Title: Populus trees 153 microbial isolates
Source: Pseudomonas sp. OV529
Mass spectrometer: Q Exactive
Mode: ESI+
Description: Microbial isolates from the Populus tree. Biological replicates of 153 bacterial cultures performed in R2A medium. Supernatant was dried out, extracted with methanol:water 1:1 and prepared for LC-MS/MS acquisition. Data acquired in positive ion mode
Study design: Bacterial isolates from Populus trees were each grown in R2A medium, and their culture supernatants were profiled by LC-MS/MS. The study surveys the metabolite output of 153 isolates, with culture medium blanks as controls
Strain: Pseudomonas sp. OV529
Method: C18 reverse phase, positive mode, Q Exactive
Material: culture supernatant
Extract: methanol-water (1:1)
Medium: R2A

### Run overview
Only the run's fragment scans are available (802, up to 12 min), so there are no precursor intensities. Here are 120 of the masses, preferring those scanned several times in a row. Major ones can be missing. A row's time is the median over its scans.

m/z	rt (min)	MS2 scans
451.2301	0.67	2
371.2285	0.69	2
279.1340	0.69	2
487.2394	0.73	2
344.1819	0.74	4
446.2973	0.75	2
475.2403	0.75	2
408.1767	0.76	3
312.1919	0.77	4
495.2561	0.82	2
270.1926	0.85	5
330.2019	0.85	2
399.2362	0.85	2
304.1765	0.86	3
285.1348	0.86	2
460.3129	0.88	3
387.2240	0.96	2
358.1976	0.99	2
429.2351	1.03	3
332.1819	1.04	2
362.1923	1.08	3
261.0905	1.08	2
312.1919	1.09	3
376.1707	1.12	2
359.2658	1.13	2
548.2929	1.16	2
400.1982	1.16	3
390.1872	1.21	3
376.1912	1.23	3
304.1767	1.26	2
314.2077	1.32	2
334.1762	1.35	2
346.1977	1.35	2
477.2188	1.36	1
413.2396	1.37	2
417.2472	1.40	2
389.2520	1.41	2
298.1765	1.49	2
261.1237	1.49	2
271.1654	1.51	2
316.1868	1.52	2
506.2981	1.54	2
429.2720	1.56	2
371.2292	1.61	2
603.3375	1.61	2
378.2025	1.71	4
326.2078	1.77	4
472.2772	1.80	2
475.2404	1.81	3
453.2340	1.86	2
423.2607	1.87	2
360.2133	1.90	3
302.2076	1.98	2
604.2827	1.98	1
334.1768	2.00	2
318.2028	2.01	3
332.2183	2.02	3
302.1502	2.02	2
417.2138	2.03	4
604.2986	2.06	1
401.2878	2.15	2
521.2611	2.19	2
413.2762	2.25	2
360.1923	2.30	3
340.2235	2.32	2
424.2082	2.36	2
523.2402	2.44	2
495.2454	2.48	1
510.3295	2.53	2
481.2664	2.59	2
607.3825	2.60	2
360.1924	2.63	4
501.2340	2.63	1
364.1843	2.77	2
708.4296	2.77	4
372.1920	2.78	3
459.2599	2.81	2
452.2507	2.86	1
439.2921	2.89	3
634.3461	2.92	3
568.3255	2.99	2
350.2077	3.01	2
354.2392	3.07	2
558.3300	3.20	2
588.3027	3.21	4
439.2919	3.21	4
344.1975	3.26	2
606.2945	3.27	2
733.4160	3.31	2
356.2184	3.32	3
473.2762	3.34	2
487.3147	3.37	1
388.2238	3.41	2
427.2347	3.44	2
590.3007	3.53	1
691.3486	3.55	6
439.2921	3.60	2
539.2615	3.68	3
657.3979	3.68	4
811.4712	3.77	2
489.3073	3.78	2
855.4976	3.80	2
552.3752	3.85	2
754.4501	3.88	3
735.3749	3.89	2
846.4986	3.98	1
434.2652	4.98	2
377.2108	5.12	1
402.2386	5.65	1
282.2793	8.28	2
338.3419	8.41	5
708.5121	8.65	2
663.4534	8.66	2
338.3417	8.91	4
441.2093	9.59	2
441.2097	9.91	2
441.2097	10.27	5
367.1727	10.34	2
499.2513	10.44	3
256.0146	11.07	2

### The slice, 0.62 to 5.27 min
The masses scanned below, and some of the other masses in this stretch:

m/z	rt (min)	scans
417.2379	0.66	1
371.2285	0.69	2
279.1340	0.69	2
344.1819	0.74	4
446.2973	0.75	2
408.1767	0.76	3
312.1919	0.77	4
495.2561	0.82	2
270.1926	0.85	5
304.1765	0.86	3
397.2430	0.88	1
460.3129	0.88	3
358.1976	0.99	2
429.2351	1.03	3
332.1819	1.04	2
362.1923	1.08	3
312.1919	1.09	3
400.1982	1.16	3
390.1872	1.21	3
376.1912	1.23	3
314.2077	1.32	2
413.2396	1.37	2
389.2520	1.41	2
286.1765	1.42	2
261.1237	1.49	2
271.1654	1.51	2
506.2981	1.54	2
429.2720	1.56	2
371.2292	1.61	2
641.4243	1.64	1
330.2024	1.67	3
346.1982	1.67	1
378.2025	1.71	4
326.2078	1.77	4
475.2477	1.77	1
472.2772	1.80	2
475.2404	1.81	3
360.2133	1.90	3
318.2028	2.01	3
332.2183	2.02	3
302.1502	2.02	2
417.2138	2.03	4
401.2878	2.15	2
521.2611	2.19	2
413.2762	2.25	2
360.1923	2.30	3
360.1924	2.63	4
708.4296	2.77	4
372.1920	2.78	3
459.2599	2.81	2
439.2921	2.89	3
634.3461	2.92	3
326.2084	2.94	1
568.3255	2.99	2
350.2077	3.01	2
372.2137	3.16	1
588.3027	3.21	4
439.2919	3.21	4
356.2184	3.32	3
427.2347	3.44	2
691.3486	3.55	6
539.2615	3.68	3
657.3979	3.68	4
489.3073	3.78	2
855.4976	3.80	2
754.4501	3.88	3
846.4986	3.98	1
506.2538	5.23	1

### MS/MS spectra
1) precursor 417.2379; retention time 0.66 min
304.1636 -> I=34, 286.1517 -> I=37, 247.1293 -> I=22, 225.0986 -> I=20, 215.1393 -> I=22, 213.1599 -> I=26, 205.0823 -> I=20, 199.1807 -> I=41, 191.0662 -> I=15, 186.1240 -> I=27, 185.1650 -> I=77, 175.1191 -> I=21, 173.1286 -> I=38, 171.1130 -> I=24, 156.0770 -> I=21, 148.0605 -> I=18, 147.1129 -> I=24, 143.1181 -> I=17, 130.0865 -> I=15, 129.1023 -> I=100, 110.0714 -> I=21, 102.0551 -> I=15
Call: By mass alone: 173.1286 C8H17N2O2+, 171.1130 C8H15N2O2+, 156.0770 C6H10N3O2+, 147.1129 C6H15N2O2+, 143.1181 C7H15N2O+, 130.0865 C6H12NO2+, 110.0714 C5H8N3+, 102.0551 C4H8NO2+. No confident formula. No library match.

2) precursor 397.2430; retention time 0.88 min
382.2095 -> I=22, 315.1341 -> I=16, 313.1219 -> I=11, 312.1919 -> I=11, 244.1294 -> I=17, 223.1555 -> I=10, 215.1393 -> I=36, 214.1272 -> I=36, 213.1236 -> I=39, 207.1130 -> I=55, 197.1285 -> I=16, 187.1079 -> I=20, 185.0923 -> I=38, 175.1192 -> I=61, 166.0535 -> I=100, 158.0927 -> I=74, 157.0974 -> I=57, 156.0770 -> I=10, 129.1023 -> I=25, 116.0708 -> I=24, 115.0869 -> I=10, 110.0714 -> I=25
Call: By mass alone: 158.0927 C6H12N3O2+, 157.0974 C7H13N2O2+, 156.0770 C6H10N3O2+, 116.0708 C5H10NO2+, 115.0869 C5H11N2O+, 110.0714 C5H8N3+. No confident formula. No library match.

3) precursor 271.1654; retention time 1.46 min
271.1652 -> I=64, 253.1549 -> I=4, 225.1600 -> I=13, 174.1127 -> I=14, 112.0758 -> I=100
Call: Likely formula C13H22N2O4 ([M+H]+, ion C13H23N2O4+). Confidence 0.98. Class: Carboxylic acids and derivatives.
Annotated peaks:
  112.0758 C6H10NO+ loss of C7H13NO3
  174.1127 C8H16NO3+ loss of C5H7NO
  225.1600 C12H21N2O2+ loss of CH2O2
  253.1549 C13H21N2O3+ loss of H2O
  271.1652 C13H23N2O4+ (precursor)

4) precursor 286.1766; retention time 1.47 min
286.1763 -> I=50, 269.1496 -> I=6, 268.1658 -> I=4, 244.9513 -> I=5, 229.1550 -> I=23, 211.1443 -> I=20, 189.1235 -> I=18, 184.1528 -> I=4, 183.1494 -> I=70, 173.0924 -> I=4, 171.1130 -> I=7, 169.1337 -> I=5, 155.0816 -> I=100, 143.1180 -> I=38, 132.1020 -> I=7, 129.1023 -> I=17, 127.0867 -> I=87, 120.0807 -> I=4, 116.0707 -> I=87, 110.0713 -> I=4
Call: Likely formula C13H23N3O4 ([M+H]+, ion C13H24N3O4+). Confidence 0.95. Class: Polypeptides.
Annotated peaks:
  110.0713 C5H8N3+ loss of C8H16O4
  116.0707 C5H10NO2+ loss of C8H14N2O2
  127.0867 C6H11N2O+ loss of C7H13NO3
  132.1020 C6H14NO2+ loss of C7H10N2O2
  143.1180 C7H15N2O+ loss of C6H9NO3
  155.0816 C7H11N2O2+ loss of C6H13NO2
  169.1337 C9H17N2O+ loss of C4H7NO3
  171.1130 C8H15N2O2+ loss of C5H9NO2
  173.0924 C7H13N2O3+ loss of C6H11NO
  183.1494 C10H19N2O+ loss of C3H5NO3
  189.1235 C8H17N2O3+ loss of C5H7NO
  211.1443 C11H19N2O2+ loss of C2H5NO2
  229.1550 C11H21N2O3+ loss of C2H3NO
  268.1658 C13H22N3O3+ loss of H2O
  269.1496 C13H21N2O4+ loss of NH3
  286.1763 C13H24N3O4+ (precursor)
Possible structures for C13H23N3O4 [M+H]+ (probability):
  0.20 Gly-Pro-Ile, CCC(C)C(NC(=O)C1CCCN1C(=O)CN)C(=O)O
  0.17 Gly-Pro-Leu, CC(C)CC(NC(=O)C1CCCN1C(=O)CN)C(=O)O
  0.63 not listed

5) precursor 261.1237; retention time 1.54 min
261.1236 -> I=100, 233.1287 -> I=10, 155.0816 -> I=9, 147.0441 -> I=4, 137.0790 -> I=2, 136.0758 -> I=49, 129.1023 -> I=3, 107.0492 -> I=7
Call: Level 3: C14H16N2O3 | [M+H]+ | cyclo(tyrosyl-prolyl) or isomer | O=C1C(Cc2ccc(O)cc2)N=C(O)C2CCCN12.
Annotated peaks:
  107.0492 C7H7O+ loss of C7H10N2O2
  136.0758 C8H10NO+ loss of C6H7NO2
  147.0441 C9H7O2+ loss of C5H10N2O
  155.0816 C7H11N2O2+ loss of C7H6O
  233.1287 C13H17N2O2+ loss of CO
  261.1236 C14H17N2O3+ (precursor)

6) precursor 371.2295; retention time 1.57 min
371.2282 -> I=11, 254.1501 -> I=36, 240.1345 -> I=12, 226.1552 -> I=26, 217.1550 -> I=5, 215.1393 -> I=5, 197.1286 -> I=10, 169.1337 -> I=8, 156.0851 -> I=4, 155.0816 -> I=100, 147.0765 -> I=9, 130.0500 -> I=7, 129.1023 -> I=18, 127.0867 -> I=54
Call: Likely formula C17H30N4O5 ([M+H]+, ion C17H31N4O5+). Confidence 0.97.
Annotated peaks:
  127.0867 C6H11N2O+
  130.0500 C5H8NO3+
  147.0765 C5H11N2O3+
  155.0816 C7H11N2O2+
  169.1337 C9H17N2O+
  197.1286 C10H17N2O2+ loss of C7H14N2O3
  215.1393 C10H19N2O3+ loss of C7H12N2O2
  217.1550 C10H21N2O3+ loss of C7H10N2O2
  226.1552 C11H20N3O2+ loss of C6H11NO3
  240.1345 C11H18N3O3+ loss of C6H13NO2
  254.1501 C12H20N3O3+ loss of C5H11NO2
  371.2282 C17H31N4O5+ (precursor)

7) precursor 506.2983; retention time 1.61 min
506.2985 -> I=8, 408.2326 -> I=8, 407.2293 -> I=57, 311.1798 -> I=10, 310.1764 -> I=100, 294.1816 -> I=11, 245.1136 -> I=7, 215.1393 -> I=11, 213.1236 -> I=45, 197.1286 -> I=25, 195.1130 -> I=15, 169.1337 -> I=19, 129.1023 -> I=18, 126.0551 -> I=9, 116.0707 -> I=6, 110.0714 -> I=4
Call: Likely formula C25H39N5O6 ([M+H]+, ion C25H40N5O6+). Confidence 0.99. Class: Polypeptides.
Annotated peaks:
  110.0714 C5H8N3+
  116.0707 C5H10NO2+
  126.0551 C6H8NO2+
  169.1337 C9H17N2O+
  195.1130 C10H15N2O2+
  197.1286 C10H17N2O2+
  213.1236 C10H17N2O3+
  215.1393 C10H19N2O3+
  245.1136 C10H17N2O5+
  294.1816 C15H24N3O3+
  310.1764 C15H24N3O4+ loss of C10H16N2O2
  407.2293 C20H31N4O5+ loss of C5H9NO
  506.2985 C25H40N5O6+ (precursor)
Possible structures for C25H39N5O6 [M+H]+ (probability):
  0.20 CC(C)C(N)C(=O)N1CCCC1C(=O)N1CCCC1C(=O)N1CCCC1C(=O)N1CCCC1C(=O)O (in silico)
  0.80 not listed

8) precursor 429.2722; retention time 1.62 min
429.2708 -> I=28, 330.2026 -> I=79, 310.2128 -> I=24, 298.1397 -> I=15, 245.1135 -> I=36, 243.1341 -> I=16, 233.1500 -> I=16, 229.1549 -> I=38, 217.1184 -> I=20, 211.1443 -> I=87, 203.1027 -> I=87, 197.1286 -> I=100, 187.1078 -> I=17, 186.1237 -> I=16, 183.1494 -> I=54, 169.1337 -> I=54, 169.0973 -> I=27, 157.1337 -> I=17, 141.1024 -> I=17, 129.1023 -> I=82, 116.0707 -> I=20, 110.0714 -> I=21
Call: Composition C20H37N4O6+; not identified further. Confidence 0.90.
Annotated peaks:
  110.0714 C5H8N3+
  116.0707 C5H10NO2+
  141.1024 C7H13N2O+
  157.1337 C8H17N2O+
  169.0973 C8H13N2O2+
  169.1337 C9H17N2O+
  183.1494 C10H19N2O+
  186.1237 C8H16N3O2+
  187.1078 C8H15N2O3+
  197.1286 C10H17N2O2+
  203.1027 C8H15N2O4+
  211.1443 C11H19N2O2+
  217.1184 C9H17N2O4+
  229.1549 C11H21N2O3+
  233.1500 C10H21N2O4+ loss of C10H16N2O2
  243.1341 C11H19N2O4+ loss of C9H18N2O2
  245.1135 C10H17N2O5+ loss of C10H20N2O
  298.1397 C13H20N3O5+ loss of C7H17NO
  310.2128 C16H28N3O3+ loss of C4H9NO3
  330.2026 C15H28N3O5+ loss of C5H9NO
  429.2708 C20H37N4O6+ (precursor)

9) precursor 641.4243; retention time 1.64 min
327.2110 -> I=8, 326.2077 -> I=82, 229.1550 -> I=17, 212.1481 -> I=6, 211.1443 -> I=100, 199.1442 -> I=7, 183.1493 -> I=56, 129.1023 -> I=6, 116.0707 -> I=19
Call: By mass alone: 116.0707 C5H10NO2+. No confident formula. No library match.

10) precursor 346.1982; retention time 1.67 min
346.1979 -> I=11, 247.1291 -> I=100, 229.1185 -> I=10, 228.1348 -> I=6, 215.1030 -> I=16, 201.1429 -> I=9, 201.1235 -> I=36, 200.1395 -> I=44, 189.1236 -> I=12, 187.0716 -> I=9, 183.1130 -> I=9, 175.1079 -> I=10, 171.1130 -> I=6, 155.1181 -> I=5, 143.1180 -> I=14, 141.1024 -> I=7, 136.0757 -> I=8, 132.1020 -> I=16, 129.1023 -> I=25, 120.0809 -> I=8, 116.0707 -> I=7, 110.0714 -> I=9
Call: Likely formula C15H27N3O6 ([M+H]+, ion C15H28N3O6+). Confidence 0.94.
Annotated peaks:
  110.0714 C5H8N3+
  116.0707 C5H10NO2+
  132.1020 C6H14NO2+
  136.0757 C8H10NO+
  141.1024 C7H13N2O+
  143.1180 C7H15N2O+
  155.1181 C8H15N2O+ loss of C7H13NO5
  171.1130 C8H15N2O2+ loss of C7H13NO4
  175.1079 C7H15N2O3+ loss of C8H13NO3
  183.1130 C9H15N2O2+ loss of C6H13NO4
  187.0716 C7H11N2O4+ loss of C8H17NO2
  189.1236 C8H17N2O3+ loss of C7H11NO3
  200.1395 C9H18N3O2+ loss of C6H10O4
  201.1235 C9H17N2O3+ loss of C6H11NO3
  215.1030 C9H15N2O4+ loss of C6H13NO2
  228.1348 C10H18N3O3+ loss of C5H10O3
  229.1185 C10H17N2O4+ loss of C5H11NO2
  247.1291 C10H19N2O5+ loss of C5H9NO
  346.1979 C15H28N3O6+ (precursor)

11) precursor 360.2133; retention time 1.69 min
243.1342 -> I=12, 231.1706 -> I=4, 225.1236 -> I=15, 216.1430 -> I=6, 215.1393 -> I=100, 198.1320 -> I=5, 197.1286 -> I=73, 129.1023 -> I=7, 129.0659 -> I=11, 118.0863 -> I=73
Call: Likely formula C16H29N3O6 ([M+H]+, ion C16H30N3O6+). Confidence 1.00.
Annotated peaks:
  118.0863 C5H12NO2+
  129.0659 C5H9N2O2+
  197.1286 C10H17N2O2+ loss of C6H13NO4
  215.1393 C10H19N2O3+ loss of C6H11NO3
  225.1236 C11H17N2O3+ loss of C5H13NO3
  231.1706 C11H23N2O3+ loss of C5H7NO3
  243.1342 C11H19N2O4+ loss of C5H11NO2
Possible structures for C16H29N3O6 [M+H]+ (probability):
  0.20 Glu-Leu-Val, CC(C)CC(NC(=O)C(N)CCC(=O)O)C(=O)NC(C(=O)O)C(C)C
  0.07 Glu-Ile-Val, CCC(C)C(NC(=O)C(N)CCC(=O)O)C(=O)NC(C(=O)O)C(C)C
  0.73 not listed

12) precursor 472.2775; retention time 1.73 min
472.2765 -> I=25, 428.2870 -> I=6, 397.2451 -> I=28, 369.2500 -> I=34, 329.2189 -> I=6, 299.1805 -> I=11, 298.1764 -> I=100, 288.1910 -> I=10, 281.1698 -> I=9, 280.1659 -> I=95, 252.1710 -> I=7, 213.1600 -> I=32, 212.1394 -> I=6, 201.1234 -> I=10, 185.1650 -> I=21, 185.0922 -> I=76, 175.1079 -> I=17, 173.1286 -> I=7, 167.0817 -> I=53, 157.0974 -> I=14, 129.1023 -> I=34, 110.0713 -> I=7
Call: Likely formula C21H37N5O7 ([M+H]+, ion C21H38N5O7+). Confidence 0.97.
Annotated peaks:
  110.0713 C5H8N3+
  157.0974 C7H13N2O2+
  167.0817 C8H11N2O2+
  173.1286 C8H17N2O2+
  175.1079 C7H15N2O3+
  185.0922 C8H13N2O3+
  185.1650 C10H21N2O+
  201.1234 C9H17N2O3+
  212.1394 C10H18N3O2+
  213.1600 C11H21N2O2+
  252.1710 C13H22N3O2+
  280.1659 C14H22N3O3+ loss of C7H16N2O4
  288.1910 C13H26N3O4+ loss of C8H12N2O3
  298.1764 C14H24N3O4+ loss of C7H14N2O3
  329.2189 C15H29N4O4+ loss of C6H9NO3
  369.2500 C18H33N4O4+ loss of C3H5NO3
  397.2451 C19H33N4O5+ loss of C2H5NO2
  428.2870 C20H38N5O5+ loss of CO2
  472.2765 C21H38N5O7+ (precursor)

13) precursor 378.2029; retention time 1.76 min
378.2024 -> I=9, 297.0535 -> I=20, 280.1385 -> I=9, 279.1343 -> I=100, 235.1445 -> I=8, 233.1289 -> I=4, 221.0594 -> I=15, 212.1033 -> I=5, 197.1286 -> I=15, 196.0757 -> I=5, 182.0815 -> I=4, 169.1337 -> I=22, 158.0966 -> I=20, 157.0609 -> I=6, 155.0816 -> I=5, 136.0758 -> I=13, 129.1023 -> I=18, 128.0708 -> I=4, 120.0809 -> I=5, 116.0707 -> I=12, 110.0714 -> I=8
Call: Likely formula C19H27N3O5 ([M+H]+, ion C19H28N3O5+). Confidence 0.97.
Annotated peaks:
  110.0714 C5H8N3+
  116.0707 C5H10NO2+
  128.0708 C6H10NO2+
  136.0758 C8H10NO+
  155.0816 C7H11N2O2+
  157.0609 C6H9N2O3+
  158.0966 C11H12N+
  169.1337 C9H17N2O+
  182.0815 C9H12NO3+ loss of C10H16N2O2
  196.0757 C13H10NO+
  197.1286 C10H17N2O2+ loss of C9H11NO3
  212.1033 C9H14N3O3+ loss of C10H14O2
  233.1289 C13H17N2O2+ loss of C6H11NO3
  235.1445 C13H19N2O2+ loss of C6H9NO3
  279.1343 C14H19N2O4+ loss of C5H9NO
  378.2024 C19H28N3O5+ (precursor)

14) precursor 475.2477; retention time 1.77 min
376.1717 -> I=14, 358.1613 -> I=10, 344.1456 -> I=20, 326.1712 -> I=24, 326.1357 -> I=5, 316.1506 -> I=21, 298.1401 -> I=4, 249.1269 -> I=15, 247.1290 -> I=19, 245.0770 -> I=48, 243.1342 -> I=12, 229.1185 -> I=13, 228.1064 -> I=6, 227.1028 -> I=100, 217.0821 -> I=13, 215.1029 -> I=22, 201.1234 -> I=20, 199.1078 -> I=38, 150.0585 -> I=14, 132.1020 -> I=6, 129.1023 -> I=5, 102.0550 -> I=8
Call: By mass alone: 132.1020 C6H14NO2+, 102.0550 C4H8NO2+. Candidate ion formulas, none certain: C22H39N2O7S+, score 0.45. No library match.

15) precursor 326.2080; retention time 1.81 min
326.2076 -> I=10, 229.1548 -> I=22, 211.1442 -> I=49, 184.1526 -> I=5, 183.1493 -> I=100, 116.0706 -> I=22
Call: Likely formula C16H27N3O4 ([M+H]+, ion C16H28N3O4+). Confidence 0.99.
Annotated peaks:
  116.0706 C5H10NO2+
  183.1493 C10H19N2O+ loss of C6H9NO3
  211.1442 C11H19N2O2+ loss of C5H9NO2
  229.1548 C11H21N2O3+ loss of C5H7NO
  326.2076 C16H28N3O4+ (precursor)
Possible structures for C16H27N3O4 [M+H]+ (probability):
  0.47 Pro-Ile-Pro, CCC(C)C(NC(=O)C1CCCN1)C(=O)N1CCCC1C(=O)O
  0.14 Pro-Leu-Pro, CC(C)CC(NC(=O)C1CCCN1)C(=O)N1CCCC1C(=O)O
  0.39 not listed

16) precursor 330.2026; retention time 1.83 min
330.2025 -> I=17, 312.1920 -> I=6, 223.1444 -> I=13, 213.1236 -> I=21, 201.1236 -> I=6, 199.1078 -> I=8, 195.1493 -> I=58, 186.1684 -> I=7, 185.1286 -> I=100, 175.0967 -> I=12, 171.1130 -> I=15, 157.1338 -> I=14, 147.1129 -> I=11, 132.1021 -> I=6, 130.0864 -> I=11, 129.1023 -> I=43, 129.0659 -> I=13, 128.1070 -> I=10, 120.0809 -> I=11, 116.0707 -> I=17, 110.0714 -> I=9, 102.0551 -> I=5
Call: Likely formula C15H27N3O5 ([M+H]+, ion C15H28N3O5+). Confidence 0.76.
Annotated peaks:
  102.0551 C4H8NO2+
  110.0714 C5H8N3+
  116.0707 C5H10NO2+
  128.1070 C7H14NO+
  129.0659 C5H9N2O2+
  130.0864 C6H12NO2+
  132.1021 C6H14NO2+ loss of C9H14N2O3
  147.1129 C6H15N2O2+ loss of C9H13NO3
  157.1338 C8H17N2O+ loss of C7H11NO4
  171.1130 C8H15N2O2+ loss of C7H13NO3
  175.0967 C8H15O4+ loss of C7H13N3O
  185.1286 C9H17N2O2+ loss of C6H11NO3
  195.1493 C11H19N2O+ loss of C4H9NO4
  199.1078 C9H15N2O3+ loss of C6H13NO2
  201.1236 C9H17N2O3+ loss of C6H11NO2
  213.1236 C10H17N2O3+ loss of C5H11NO2
  223.1444 C12H19N2O2+ loss of C3H9NO3
  312.1920 C15H26N3O4+ loss of H2O
  330.2025 C15H28N3O5+ (precursor)

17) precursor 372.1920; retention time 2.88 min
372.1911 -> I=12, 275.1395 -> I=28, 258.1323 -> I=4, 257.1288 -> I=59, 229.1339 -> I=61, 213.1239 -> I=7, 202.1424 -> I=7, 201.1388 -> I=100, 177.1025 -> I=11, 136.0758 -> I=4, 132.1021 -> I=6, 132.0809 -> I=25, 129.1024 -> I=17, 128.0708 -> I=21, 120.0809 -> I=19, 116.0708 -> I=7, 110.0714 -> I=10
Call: Likely formula C20H25N3O4 ([M+H]+, ion C20H26N3O4+). Confidence 0.95. Class: Carboxylic acids and derivatives.
Annotated peaks:
  110.0714 C5H8N3+
  116.0708 C5H10NO2+
  128.0708 C6H10NO2+
  132.0809 C9H10N+
  132.1021 C6H14NO2+
  136.0758 C8H10NO+
  177.1025 C10H13N2O+ loss of C10H13NO3
  201.1388 C13H17N2+ loss of C7H9NO4
  213.1239 C10H17N2O3+ loss of C10H9NO
  229.1339 C14H17N2O+ loss of C6H9NO3
  257.1288 C15H17N2O2+ loss of C5H9NO2
  275.1395 C15H19N2O3+ loss of C5H7NO
  372.1911 C20H26N3O4+ (precursor)

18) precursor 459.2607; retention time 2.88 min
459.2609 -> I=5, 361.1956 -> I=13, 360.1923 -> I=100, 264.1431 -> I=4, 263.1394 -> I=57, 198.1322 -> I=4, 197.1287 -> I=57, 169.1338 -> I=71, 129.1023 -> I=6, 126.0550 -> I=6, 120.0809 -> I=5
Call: Likely formula C24H34N4O5 ([M+H]+, ion C24H35N4O5+). Confidence 0.98.
Annotated peaks:
  126.0550 C6H8NO2+
  169.1338 C9H17N2O+
  197.1287 C10H17N2O2+
  263.1394 C14H19N2O3+ loss of C10H16N2O2
  360.1923 C19H26N3O4+ loss of C5H9NO
  459.2609 C24H35N4O5+ (precursor)
Possible structures for C24H34N4O5 [M+H]+ (probability):
  0.23 CC(C)C(N)C(=O)N1CCCC1C(=O)N1CCCC1C(=O)NC(Cc1ccccc1)C(=O)O (in silico)
  0.77 not listed

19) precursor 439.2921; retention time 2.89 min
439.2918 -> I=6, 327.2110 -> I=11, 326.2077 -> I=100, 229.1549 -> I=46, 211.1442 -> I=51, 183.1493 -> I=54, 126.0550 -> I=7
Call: Likely formula C22H38N4O5 ([M+H]+, ion C22H39N4O5+). Confidence 1.00. Class: Polypeptides.
Annotated peaks:
  126.0550 C6H8NO2+
  183.1493 C10H19N2O+
  211.1442 C11H19N2O2+
  229.1549 C11H21N2O3+
  326.2077 C16H28N3O4+ loss of C6H11NO
  439.2918 C22H39N4O5+ (precursor)
Possible structures for C22H38N4O5 [M+H]+ (probability):
  0.09 CC(C)CC(N)C(=O)N1CCCC1C(=O)N1CCCC1C(=O)NC(CC(C)C)C(=O)O
  0.07 CCC(C)C(N)C(=O)N1CCCC1C(=O)N1CCCC1C(=O)NC(CC(C)C)C(=O)O (in silico)
  0.04 CCC(C)C(NC(=O)C1CCCN1C(=O)C1CCCN1C(=O)C(N)CC(C)C)C(=O)O (in silico)
  0.04 CCC(C)C(N)C(=O)N1CCCC1C(=O)N1CCCC1C(=O)NC(C(=O)O)C(C)CC (in silico)
  0.76 not listed

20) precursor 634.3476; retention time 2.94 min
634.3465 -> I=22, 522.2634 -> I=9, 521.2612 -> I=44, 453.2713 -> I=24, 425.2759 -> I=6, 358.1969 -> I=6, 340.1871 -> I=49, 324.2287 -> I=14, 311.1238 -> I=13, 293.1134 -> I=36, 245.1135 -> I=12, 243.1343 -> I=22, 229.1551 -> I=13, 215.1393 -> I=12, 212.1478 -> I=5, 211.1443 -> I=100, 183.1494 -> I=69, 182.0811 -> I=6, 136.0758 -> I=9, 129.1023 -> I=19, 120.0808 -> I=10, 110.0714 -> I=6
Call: Likely formula C31H47N5O9 ([M+H]+, ion C31H48N5O9+). Confidence 0.94. Class: Polypeptides.
Annotated peaks:
  110.0714 C5H8N3+
  136.0758 C8H10NO+
  182.0811 C9H12NO3+
  183.1494 C10H19N2O+
  211.1443 C11H19N2O2+
  215.1393 C10H19N2O3+
  229.1551 C11H21N2O3+
  243.1343 C11H19N2O4+
  245.1135 C10H17N2O5+
  293.1134 C14H17N2O5+
  311.1238 C14H19N2O6+
  324.2287 C17H30N3O3+
  340.1871 C16H26N3O5+
  358.1969 C16H28N3O6+
  453.2713 C22H37N4O6+ loss of C9H11NO3
  521.2612 C25H37N4O8+ loss of C6H11NO
  634.3465 C31H48N5O9+ (precursor)

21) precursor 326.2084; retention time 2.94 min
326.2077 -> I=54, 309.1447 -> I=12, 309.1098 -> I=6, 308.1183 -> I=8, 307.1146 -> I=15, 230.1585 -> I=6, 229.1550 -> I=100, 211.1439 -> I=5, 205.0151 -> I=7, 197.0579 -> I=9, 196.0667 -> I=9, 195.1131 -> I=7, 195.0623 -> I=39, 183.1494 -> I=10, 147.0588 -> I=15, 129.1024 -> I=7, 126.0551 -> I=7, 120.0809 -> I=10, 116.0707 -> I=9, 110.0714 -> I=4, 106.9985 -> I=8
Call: Likely formula C16H27N3O4 ([M+H]+, ion C16H28N3O4+). Confidence 1.00.
Annotated peaks:
  110.0714 C5H8N3+
  116.0707 C5H10NO2+
  126.0551 C6H8NO2+
  183.1494 C10H19N2O+ loss of C6H9NO3
  195.1131 C10H15N2O2+ loss of C6H13NO2
  211.1439 C11H19N2O2+ loss of C5H9NO2
  229.1550 C11H21N2O3+ loss of C5H7NO
  326.2077 C16H28N3O4+ (precursor)

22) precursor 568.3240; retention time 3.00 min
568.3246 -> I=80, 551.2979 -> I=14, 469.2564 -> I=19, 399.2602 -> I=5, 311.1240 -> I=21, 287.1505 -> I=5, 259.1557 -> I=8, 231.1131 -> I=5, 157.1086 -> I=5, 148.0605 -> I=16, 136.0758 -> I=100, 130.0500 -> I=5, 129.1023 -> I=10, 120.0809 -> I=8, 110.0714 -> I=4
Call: Likely formula C29H41N7O5 ([M+H]+, ion C29H42N7O5+). Confidence 0.87.
Annotated peaks:
  110.0714 C5H8N3+
  130.0500 C5H8NO3+
  136.0758 C8H10NO+
  148.0605 C5H10NO4+
  157.1086 C6H13N4O+
  231.1131 C13H15N2O2+
  259.1557 C14H19N4O+
  287.1505 C15H19N4O2+
  311.1240 C12H17N5O5+•
  399.2602 C19H35N4O5+ loss of C10H7N3
  469.2564 C24H33N6O4+ loss of C5H9NO
  551.2979 C29H39N6O5+ loss of NH3
  568.3246 C29H42N7O5+ (precursor)
Possible structures for C29H41N7O5 [M+H]+ (probability):
  0.17 CC(C)C(NC(=O)C(Cc1ccccc1)NC(=O)C(Cc1ccccc1)NC(=O)C(N)CCCNC(=N)N)C(=O)O (in silico)
  0.83 not listed

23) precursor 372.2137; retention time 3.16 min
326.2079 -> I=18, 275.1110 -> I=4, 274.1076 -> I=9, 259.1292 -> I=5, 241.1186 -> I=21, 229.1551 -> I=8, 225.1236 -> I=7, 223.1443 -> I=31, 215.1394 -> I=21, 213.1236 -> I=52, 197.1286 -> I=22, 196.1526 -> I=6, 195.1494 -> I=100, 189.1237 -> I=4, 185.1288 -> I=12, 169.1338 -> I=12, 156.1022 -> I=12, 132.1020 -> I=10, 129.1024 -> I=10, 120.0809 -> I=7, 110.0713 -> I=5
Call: Likely formula C17H29N3O6 ([M+H]+, ion C17H30N3O6+). Confidence 0.88.
Annotated peaks:
  110.0713 C5H8N3+
  132.1020 C6H14NO2+
  156.1022 C8H14NO2+
  169.1338 C9H17N2O+
  185.1288 C9H17N2O2+ loss of C8H13NO4
  189.1237 C8H17N2O3+ loss of C9H13NO3
  195.1494 C11H19N2O+ loss of C6H11NO5
  197.1286 C10H17N2O2+ loss of C7H13NO4
  213.1236 C10H17N2O3+ loss of C7H13NO3
  215.1394 C10H19N2O3+ loss of C7H11NO3
  223.1443 C12H19N2O2+ loss of C5H11NO4
  225.1236 C11H17N2O3+ loss of C6H13NO3
  229.1551 C11H21N2O3+ loss of C6H9NO3
  241.1186 C11H17N2O4+ loss of C6H13NO2
  259.1292 C11H19N2O5+ loss of C6H11NO
  326.2079 C16H28N3O4+ loss of CH2O2

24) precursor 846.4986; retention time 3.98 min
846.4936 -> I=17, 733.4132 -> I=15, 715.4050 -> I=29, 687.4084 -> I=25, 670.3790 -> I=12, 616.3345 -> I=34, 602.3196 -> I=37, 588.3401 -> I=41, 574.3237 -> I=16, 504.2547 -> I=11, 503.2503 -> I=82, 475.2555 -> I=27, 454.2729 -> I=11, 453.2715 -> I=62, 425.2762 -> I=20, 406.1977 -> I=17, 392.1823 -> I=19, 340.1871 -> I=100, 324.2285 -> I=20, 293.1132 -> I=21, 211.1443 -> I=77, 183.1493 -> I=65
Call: No confident formula. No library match.

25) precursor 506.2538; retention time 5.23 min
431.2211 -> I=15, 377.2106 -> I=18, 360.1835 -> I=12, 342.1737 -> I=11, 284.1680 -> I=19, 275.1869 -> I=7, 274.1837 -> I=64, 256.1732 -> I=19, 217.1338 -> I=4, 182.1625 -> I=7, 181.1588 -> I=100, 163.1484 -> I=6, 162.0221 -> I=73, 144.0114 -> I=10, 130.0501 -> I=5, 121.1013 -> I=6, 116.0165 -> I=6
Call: Mass differences fit C2H5NO2 to 431.2211, C5H7NO3 to 377.2106. By mass alone: 163.1484 C12H19+, 121.1013 C9H13+. Candidate ion formulas, none certain: C22H40N3O8S+, score 0.18. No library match.

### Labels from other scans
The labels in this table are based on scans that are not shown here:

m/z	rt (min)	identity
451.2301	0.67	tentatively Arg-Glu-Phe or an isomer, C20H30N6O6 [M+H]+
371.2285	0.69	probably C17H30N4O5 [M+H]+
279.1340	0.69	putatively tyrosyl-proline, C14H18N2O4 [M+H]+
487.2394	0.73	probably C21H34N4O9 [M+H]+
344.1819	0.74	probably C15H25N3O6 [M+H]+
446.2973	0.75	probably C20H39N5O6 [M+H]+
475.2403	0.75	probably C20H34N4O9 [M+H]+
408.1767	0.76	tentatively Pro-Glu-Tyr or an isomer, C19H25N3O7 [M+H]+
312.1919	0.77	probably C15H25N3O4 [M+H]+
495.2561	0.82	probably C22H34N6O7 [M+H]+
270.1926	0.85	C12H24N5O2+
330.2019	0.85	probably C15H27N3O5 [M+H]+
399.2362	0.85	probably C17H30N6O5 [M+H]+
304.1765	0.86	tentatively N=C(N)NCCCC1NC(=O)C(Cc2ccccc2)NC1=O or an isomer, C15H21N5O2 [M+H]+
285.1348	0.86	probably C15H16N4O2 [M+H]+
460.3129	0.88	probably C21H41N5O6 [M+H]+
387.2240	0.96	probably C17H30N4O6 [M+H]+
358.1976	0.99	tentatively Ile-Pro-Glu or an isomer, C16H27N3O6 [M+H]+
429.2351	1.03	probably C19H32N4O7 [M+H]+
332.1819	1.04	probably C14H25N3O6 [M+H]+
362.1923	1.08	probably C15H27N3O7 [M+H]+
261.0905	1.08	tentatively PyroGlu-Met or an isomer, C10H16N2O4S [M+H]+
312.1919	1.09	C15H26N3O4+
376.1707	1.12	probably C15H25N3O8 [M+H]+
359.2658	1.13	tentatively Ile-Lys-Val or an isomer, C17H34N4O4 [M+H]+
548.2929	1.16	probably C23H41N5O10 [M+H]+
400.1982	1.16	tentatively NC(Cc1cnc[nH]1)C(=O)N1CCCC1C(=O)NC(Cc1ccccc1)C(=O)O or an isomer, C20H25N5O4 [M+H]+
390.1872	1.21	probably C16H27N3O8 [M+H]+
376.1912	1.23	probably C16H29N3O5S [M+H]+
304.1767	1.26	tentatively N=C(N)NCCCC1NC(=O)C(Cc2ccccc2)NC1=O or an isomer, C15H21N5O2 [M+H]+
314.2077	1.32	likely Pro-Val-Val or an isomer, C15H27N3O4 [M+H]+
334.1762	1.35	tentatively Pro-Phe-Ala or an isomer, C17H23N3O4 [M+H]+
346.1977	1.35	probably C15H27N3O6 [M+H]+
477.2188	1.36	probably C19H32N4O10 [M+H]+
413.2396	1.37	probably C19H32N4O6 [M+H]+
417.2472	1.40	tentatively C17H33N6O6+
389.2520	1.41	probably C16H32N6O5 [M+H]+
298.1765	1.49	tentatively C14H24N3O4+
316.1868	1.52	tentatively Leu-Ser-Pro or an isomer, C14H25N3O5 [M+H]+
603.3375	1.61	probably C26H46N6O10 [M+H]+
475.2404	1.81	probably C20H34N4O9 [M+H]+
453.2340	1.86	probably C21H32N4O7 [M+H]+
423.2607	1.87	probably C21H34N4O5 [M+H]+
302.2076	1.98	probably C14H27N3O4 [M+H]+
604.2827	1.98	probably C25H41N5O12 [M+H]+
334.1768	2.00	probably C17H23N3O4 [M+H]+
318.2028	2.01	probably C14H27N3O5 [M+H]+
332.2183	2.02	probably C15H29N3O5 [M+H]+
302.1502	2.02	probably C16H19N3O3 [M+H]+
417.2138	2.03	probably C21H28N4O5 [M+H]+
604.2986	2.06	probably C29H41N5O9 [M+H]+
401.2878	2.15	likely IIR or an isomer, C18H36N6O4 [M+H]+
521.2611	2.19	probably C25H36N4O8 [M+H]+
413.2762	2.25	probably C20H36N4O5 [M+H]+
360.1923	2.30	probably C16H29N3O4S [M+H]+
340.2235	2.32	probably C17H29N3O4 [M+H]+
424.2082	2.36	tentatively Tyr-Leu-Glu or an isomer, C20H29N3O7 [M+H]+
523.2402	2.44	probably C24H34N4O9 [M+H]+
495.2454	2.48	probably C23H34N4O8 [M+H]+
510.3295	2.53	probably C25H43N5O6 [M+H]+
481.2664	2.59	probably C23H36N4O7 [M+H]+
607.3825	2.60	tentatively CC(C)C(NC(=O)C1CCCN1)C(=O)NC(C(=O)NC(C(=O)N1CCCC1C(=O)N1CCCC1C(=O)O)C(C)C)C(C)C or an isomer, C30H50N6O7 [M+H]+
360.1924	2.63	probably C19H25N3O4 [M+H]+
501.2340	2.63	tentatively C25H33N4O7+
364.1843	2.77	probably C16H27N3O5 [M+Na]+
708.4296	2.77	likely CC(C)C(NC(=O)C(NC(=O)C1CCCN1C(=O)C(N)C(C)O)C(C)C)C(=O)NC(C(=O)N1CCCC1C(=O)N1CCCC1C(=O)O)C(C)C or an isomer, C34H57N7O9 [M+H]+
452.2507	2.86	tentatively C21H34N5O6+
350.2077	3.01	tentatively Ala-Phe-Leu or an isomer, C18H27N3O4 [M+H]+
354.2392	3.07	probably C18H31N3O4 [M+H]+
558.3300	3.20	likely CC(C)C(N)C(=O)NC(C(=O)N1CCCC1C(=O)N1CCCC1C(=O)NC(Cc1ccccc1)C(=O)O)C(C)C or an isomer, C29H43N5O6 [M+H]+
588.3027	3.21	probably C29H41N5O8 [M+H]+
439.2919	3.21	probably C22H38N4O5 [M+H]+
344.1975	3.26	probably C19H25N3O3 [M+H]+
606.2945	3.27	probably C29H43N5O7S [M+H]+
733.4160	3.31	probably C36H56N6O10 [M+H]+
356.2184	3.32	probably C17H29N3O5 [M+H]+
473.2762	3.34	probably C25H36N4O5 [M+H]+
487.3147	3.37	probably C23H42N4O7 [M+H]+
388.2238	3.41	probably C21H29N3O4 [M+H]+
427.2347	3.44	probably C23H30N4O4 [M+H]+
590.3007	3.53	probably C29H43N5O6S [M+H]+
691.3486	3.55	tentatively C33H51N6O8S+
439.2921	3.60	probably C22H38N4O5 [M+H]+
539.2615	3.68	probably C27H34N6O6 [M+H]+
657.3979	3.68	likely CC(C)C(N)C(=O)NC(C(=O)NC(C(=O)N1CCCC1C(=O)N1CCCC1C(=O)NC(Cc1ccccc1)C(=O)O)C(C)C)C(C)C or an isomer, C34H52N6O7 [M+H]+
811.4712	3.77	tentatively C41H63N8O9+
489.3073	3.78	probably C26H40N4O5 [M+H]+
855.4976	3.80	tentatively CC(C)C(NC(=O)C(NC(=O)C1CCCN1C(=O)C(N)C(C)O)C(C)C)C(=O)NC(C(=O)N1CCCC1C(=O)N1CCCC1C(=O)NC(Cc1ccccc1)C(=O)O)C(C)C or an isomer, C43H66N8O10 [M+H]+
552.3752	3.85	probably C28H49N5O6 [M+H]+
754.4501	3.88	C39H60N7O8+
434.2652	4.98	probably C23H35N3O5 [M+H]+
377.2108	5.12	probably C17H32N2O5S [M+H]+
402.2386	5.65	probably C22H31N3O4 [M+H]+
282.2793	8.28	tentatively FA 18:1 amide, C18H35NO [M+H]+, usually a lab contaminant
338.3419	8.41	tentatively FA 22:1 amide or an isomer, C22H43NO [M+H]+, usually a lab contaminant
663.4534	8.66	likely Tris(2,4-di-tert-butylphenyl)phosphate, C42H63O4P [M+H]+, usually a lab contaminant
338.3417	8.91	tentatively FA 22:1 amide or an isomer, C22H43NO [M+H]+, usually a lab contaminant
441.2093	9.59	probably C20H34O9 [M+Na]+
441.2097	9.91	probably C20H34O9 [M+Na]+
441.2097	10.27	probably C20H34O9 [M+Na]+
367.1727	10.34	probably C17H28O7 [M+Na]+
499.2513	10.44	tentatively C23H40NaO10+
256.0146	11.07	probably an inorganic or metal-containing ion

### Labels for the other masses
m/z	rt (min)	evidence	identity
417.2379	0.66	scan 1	no label
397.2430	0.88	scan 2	no label
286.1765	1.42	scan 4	probably C13H23N3O4 [M+H]+
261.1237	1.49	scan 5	tentatively cyclo(tyrosyl-prolyl) or an isomer, C14H16N2O3 [M+H]+
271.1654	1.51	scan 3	probably C13H22N2O4 [M+H]+
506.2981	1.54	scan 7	probably C25H39N5O6 [M+H]+
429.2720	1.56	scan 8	C20H37N4O6+
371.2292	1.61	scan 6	probably C17H30N4O5 [M+H]+
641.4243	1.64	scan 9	no label
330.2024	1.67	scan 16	probably C15H27N3O5 [M+H]+
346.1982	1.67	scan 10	probably C15H27N3O6 [M+H]+
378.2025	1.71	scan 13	probably C19H27N3O5 [M+H]+
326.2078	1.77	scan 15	probably C16H27N3O4 [M+H]+
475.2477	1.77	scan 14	no label
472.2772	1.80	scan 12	probably C21H37N5O7 [M+H]+
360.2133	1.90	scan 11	probably C16H29N3O6 [M+H]+
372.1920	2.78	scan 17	probably C20H25N3O4 [M+H]+
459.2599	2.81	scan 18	probably C24H34N4O5 [M+H]+
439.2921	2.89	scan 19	probably C22H38N4O5 [M+H]+
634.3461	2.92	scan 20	probably C31H47N5O9 [M+H]+
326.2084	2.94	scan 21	probably C16H27N3O4 [M+H]+
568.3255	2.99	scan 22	probably C29H41N7O5 [M+H]+
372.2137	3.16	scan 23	probably C17H29N3O6 [M+H]+
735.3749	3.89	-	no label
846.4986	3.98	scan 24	no label
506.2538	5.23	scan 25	no label
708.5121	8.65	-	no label